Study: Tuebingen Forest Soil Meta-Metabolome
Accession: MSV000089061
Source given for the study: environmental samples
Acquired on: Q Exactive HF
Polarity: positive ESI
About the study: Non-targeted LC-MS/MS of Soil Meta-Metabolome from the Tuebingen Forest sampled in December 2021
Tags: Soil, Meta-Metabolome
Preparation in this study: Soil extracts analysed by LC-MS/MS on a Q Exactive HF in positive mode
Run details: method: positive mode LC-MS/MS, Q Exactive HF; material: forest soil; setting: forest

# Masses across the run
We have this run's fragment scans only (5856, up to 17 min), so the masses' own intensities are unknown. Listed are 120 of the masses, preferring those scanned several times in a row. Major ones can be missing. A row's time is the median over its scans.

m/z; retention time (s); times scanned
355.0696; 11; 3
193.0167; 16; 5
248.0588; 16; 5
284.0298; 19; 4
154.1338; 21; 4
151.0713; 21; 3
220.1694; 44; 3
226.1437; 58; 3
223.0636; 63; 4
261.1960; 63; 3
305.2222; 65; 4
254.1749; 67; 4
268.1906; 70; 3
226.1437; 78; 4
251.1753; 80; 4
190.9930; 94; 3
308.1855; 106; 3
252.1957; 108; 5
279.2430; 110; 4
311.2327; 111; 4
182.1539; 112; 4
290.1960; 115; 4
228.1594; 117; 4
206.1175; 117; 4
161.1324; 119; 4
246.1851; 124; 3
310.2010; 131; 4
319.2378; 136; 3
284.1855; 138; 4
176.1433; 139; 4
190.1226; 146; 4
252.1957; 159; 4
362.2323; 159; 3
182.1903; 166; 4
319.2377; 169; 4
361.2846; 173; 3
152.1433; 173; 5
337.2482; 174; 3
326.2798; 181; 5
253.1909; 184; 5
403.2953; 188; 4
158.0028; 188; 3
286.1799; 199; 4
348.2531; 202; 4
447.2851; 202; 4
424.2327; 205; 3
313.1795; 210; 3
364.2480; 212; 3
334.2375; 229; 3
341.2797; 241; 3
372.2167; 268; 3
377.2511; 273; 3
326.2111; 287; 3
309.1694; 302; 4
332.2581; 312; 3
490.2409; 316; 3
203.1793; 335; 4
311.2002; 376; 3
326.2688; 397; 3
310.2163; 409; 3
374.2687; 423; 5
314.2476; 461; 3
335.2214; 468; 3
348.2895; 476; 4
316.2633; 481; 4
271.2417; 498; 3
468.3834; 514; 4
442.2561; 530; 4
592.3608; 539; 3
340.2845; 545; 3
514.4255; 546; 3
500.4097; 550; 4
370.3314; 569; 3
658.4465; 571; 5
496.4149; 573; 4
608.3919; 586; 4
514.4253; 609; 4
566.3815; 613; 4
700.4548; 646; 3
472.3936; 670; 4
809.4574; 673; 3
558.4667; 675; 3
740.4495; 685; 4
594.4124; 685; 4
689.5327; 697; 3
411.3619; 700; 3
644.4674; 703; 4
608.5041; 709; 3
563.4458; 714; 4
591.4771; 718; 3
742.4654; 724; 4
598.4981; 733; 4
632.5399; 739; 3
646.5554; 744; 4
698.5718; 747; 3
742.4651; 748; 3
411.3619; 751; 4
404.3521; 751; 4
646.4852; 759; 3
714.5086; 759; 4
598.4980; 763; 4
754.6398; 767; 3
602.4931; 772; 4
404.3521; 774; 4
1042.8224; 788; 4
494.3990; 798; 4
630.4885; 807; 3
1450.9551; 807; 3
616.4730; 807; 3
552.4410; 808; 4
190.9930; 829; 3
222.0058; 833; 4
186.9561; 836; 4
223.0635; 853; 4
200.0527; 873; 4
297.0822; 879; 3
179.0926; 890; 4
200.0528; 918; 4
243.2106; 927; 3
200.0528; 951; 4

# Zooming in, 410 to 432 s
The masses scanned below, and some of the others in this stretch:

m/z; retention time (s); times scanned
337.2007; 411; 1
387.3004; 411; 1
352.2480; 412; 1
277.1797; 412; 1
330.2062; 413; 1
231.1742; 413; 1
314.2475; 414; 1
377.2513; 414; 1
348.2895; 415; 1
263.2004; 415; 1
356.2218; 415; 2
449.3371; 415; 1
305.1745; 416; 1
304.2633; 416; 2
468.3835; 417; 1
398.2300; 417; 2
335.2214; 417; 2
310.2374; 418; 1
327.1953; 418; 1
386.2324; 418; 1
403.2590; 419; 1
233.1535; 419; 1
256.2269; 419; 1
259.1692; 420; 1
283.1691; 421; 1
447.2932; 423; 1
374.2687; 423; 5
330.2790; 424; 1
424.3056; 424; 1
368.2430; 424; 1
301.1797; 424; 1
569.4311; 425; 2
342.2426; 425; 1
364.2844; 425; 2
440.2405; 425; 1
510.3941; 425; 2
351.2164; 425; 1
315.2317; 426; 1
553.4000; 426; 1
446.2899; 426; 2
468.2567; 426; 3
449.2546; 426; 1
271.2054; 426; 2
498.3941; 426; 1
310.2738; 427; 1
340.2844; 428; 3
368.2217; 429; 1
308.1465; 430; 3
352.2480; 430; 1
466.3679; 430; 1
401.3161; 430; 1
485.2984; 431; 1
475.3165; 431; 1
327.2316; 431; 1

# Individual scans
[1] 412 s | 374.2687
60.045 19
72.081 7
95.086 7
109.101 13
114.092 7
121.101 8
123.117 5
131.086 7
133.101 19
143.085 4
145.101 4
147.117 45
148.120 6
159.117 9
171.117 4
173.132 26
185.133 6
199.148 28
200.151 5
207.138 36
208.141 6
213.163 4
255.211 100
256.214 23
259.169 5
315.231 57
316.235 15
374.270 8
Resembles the [M+CH3CN+H]+ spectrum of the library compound (C=CC1(C)C=C2C(O)CC3C(C)(C(=O)O)CCCC3(C)C2CC1, m/z 360.2533); the precursor differs by +CH2. Likely C21H32O3, observed as [M+CH3CN+H]+. Likely change: one more CH2 (methylated form or homolog). The formula is firmer than the structure.

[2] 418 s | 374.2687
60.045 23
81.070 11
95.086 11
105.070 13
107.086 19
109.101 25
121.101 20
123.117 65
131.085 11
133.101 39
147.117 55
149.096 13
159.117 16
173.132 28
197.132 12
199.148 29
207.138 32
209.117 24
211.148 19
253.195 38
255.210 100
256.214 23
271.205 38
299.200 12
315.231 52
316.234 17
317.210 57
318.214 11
Fragment formulas: 315.231 C21H31O2+, 271.205 C19H27O+, 255.210 C19H27+, 253.195 C19H25+, 207.138 C13H19O2+, 199.148 C15H19+. C23H36NO3+; most likely C23H35NO3 as [M+H]+. No structure assigned. (p = 0.93)

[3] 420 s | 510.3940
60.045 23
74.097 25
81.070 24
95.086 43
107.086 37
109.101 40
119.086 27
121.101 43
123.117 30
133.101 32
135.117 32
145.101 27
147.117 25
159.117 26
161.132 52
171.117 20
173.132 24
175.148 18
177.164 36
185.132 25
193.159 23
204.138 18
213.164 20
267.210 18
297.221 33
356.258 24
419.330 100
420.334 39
Composition C33H52NO3+; not identified further. Another ion of the same compound would help confirm this. (p = 0.91)

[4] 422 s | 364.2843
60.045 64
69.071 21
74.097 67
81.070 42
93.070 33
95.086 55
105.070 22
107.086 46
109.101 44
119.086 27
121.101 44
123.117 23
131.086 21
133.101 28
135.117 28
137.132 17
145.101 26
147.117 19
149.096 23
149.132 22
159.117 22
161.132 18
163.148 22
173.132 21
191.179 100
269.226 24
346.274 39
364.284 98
Peaks explained: 191.179 C14H23+, 74.097 C4H12N+, 60.045 C2H6NO+. Composition C22H38NO3+; not identified further. (p = 1.00)

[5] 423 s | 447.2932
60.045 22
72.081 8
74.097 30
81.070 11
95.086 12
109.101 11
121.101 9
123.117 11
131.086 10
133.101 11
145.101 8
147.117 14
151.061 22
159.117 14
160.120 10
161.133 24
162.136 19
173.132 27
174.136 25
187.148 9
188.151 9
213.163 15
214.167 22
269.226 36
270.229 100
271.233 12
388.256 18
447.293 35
Composition C26H40NO5+; not identified further. The selected precursor is its M+1 isotope peak. (p = 0.95)

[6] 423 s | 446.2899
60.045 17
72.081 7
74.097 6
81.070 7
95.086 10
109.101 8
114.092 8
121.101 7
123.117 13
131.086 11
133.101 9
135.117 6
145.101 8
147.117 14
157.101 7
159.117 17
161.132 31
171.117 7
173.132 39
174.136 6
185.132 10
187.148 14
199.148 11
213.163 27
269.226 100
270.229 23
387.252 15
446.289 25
Composition C26H40NO5+; not identified further. (p = 0.98)

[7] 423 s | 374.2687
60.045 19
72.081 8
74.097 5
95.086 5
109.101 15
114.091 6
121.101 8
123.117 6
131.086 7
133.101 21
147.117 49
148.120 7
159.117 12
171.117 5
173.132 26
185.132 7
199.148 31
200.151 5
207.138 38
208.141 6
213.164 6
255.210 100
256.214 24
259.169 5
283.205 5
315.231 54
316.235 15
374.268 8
C23H36NO3+; most likely C23H35NO3 as [M+H]+. No structure assigned. (p = 0.92)

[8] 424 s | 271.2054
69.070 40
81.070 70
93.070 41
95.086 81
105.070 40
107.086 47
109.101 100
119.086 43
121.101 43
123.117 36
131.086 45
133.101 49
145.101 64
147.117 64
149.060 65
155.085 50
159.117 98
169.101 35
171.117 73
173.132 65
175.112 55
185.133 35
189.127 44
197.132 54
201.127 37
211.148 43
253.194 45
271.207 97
Composition C19H27O+; not identified further. (p = 1.00)

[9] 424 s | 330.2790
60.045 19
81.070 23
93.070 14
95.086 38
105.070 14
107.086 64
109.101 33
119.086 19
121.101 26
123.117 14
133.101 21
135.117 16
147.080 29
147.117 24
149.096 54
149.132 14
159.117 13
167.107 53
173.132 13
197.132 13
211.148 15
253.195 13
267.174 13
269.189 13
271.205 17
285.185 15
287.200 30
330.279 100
Losses from the precursor: C3H9N to 271.205. Ion formula probably C22H36NO+. (p = 0.63).
Structure candidates for C22H35NO [M+H]+, most likely first: 5% CC(C=CC1=C(C)CCCC1(C)C)=CCCC(C)=CC=NCCO; 5% CC12CCC(O)CC1=CCC1C2CCC2(C)C(CC3CN3)CCC12; 3% CC(C=CC1=C(C)CCCC1(C)C)=CC=CC(C)CC=NCCO; 87% none of these

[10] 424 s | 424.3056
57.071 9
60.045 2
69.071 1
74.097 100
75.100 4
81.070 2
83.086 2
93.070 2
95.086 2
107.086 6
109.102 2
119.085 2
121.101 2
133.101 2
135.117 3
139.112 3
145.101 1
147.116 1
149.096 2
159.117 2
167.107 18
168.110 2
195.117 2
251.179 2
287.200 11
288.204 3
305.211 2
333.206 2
Peaks explained: 167.107 C10H15O2+, 107.086 C8H11+, 57.071 C4H9+. Composition C24H42NO5+; not identified further. (p = 0.99)

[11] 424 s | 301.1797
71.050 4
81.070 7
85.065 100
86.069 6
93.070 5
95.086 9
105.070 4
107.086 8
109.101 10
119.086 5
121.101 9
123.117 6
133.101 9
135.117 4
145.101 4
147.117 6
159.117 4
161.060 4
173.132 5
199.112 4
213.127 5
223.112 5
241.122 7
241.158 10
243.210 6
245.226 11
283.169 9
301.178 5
Fragments: 241.158 C17H21O+, 109.101 C8H13+, 85.065 C5H9O+. Composition C19H25O3+; not identified further. (p = 0.99)

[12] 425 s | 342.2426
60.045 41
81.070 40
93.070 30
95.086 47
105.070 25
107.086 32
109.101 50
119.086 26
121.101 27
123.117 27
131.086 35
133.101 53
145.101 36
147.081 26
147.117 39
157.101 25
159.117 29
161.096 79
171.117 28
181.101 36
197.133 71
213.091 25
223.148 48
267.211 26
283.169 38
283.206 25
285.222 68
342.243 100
Composition C22H32NO2+; not identified further. (p = 0.96)

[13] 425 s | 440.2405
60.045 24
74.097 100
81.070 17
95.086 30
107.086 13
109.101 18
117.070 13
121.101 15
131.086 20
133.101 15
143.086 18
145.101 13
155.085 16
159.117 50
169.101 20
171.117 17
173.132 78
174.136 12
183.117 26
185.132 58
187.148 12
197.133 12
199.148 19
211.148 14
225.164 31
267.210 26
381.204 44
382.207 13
Ion formula probably C24H35NNaO5+. Another ion of the same compound would help confirm this. (p = 0.62)

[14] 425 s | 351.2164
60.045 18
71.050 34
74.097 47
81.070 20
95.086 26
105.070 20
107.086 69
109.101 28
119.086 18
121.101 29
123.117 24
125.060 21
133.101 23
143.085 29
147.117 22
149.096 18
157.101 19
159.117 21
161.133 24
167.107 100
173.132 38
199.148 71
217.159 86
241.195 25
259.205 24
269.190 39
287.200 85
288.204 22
C20H31O5+; most likely C20H30O5 as [M+H]+. No structure assigned. (p = 0.97)

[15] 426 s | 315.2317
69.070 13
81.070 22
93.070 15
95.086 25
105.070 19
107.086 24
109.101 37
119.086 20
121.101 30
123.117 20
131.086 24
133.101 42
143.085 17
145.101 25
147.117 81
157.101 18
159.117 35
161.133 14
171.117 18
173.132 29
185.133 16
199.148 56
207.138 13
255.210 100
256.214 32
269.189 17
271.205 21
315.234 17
Fragment formulas: 255.210 C19H27+, 199.148 C15H19+. Composition C21H31O2+; not identified further. (p = 1.00)

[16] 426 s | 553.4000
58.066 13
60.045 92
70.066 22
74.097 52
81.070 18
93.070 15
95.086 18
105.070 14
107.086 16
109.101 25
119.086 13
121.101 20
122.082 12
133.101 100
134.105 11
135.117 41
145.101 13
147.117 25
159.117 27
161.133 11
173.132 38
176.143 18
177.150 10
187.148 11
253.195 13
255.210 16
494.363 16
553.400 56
Ion formula probably C34H53N2O4+. Another ion of the same compound would help confirm this. (p = 0.50)

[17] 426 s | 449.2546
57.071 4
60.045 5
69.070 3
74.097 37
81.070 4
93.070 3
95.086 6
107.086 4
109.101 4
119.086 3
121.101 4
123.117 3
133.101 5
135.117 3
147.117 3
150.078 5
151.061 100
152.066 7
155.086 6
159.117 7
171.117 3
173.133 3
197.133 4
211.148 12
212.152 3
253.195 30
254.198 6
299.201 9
By mass alone: 155.086 C12H11+, 151.061 C6H7N4O+, 95.086 C7H11+. No formula scored well. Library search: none.

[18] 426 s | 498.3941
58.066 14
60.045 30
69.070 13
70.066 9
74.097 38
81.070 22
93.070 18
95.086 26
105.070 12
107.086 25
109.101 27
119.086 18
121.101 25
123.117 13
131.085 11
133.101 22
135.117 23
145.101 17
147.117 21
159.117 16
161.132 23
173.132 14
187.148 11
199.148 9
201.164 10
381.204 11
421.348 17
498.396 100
Assigned ions: 74.097 C4H12N+, 60.045 C2H6NO+. Ion formula probably C32H52NO3+. (p = 0.84)

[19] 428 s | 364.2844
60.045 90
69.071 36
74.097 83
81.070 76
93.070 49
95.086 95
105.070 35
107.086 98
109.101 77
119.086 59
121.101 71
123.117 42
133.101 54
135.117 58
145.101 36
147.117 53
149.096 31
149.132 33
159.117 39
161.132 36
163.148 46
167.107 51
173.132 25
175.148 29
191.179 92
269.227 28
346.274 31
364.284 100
Composition C22H38NO3+; not identified further. (p = 1.00)

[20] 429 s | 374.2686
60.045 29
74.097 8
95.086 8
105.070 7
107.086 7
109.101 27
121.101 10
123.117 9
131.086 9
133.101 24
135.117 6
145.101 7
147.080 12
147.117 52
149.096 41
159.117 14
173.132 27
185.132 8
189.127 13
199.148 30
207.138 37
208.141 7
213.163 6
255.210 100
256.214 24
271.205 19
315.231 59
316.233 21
Assigned ions: 315.231 C21H31O2+, 255.210 C19H27+, 207.138 C13H19O2+, 199.148 C15H19+, 109.101 C8H13+, 95.086 C7H11+. Level 3: related to the [M+CH3CN+H]+ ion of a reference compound, C=CC1(C)C=C2C(O)CC3C(C)(C(=O)O)CCCC3(C)C2CC1, with +CH2 (+14.0157 Da). Formula C21H32O3, [M+CH3CN+H]+. Treat the relationship as a lead only.

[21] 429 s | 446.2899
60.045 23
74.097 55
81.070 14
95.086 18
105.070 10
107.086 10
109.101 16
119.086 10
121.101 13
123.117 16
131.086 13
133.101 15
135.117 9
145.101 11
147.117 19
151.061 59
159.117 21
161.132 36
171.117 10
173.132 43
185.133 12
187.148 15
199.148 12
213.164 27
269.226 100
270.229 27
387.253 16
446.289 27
Fragments: 269.226 C20H29+, 213.164 C16H21+, 109.101 C8H13+, 95.086 C7H11+, 74.097 C4H12N+, 60.045 C2H6NO+. Composition C26H40NO5+; not identified further. (p = 0.98)

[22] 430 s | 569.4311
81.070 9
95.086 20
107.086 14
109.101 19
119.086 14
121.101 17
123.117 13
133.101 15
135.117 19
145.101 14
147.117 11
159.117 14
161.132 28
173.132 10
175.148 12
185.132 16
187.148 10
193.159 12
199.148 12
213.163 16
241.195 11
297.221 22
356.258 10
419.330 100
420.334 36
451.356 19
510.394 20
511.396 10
Ion formula probably C35H57N2O4+. Another ion of the same compound would help confirm this. (p = 0.76)

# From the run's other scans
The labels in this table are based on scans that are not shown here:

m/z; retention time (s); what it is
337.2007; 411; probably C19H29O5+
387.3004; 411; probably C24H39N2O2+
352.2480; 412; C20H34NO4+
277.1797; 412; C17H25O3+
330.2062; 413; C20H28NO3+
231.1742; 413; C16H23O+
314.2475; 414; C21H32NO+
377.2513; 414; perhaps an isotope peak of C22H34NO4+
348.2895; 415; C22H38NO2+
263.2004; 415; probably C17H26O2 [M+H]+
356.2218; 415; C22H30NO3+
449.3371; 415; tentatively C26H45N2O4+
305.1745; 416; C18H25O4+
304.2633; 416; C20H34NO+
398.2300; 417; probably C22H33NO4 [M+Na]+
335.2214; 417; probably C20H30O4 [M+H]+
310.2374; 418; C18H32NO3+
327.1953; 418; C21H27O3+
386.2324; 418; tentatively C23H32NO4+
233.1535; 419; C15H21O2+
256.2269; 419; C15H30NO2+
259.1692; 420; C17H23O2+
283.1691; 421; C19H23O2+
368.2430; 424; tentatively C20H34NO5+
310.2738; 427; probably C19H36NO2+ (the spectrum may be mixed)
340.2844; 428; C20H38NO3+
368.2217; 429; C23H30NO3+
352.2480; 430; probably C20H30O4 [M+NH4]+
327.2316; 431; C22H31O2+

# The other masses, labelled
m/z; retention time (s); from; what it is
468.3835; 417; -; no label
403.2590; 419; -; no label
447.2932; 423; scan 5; perhaps an isotope peak of C26H40NO5+
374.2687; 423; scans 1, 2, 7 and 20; probably C21H32O3 [M+CH3CN+H]+
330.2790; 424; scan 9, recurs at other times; tentatively C22H36NO+ (perhaps background, or a peak's tail)
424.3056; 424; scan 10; C24H42NO5+
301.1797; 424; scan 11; C19H25O3+
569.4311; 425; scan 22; tentatively C35H57N2O4+
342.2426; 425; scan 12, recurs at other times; C22H32NO2+ (perhaps background, or a peak's tail)
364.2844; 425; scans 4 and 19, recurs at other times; C22H38NO3+ (perhaps background, or a peak's tail)
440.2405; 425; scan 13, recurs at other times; tentatively C24H35NNaO5+ (perhaps background, or a peak's tail)
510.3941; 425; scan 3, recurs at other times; probably C33H52NO3+ (perhaps background, or a peak's tail)
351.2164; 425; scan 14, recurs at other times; probably C20H30O5 [M+H]+ (perhaps background, or a peak's tail)
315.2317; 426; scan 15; C21H31O2+
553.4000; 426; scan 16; tentatively C34H53N2O4+
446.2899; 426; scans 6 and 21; C26H40NO5+
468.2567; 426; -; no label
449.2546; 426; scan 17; no label
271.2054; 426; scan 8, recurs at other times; C19H27O+ (perhaps background, or a peak's tail)
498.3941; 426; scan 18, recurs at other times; tentatively C32H52NO3+ (perhaps background, or a peak's tail)
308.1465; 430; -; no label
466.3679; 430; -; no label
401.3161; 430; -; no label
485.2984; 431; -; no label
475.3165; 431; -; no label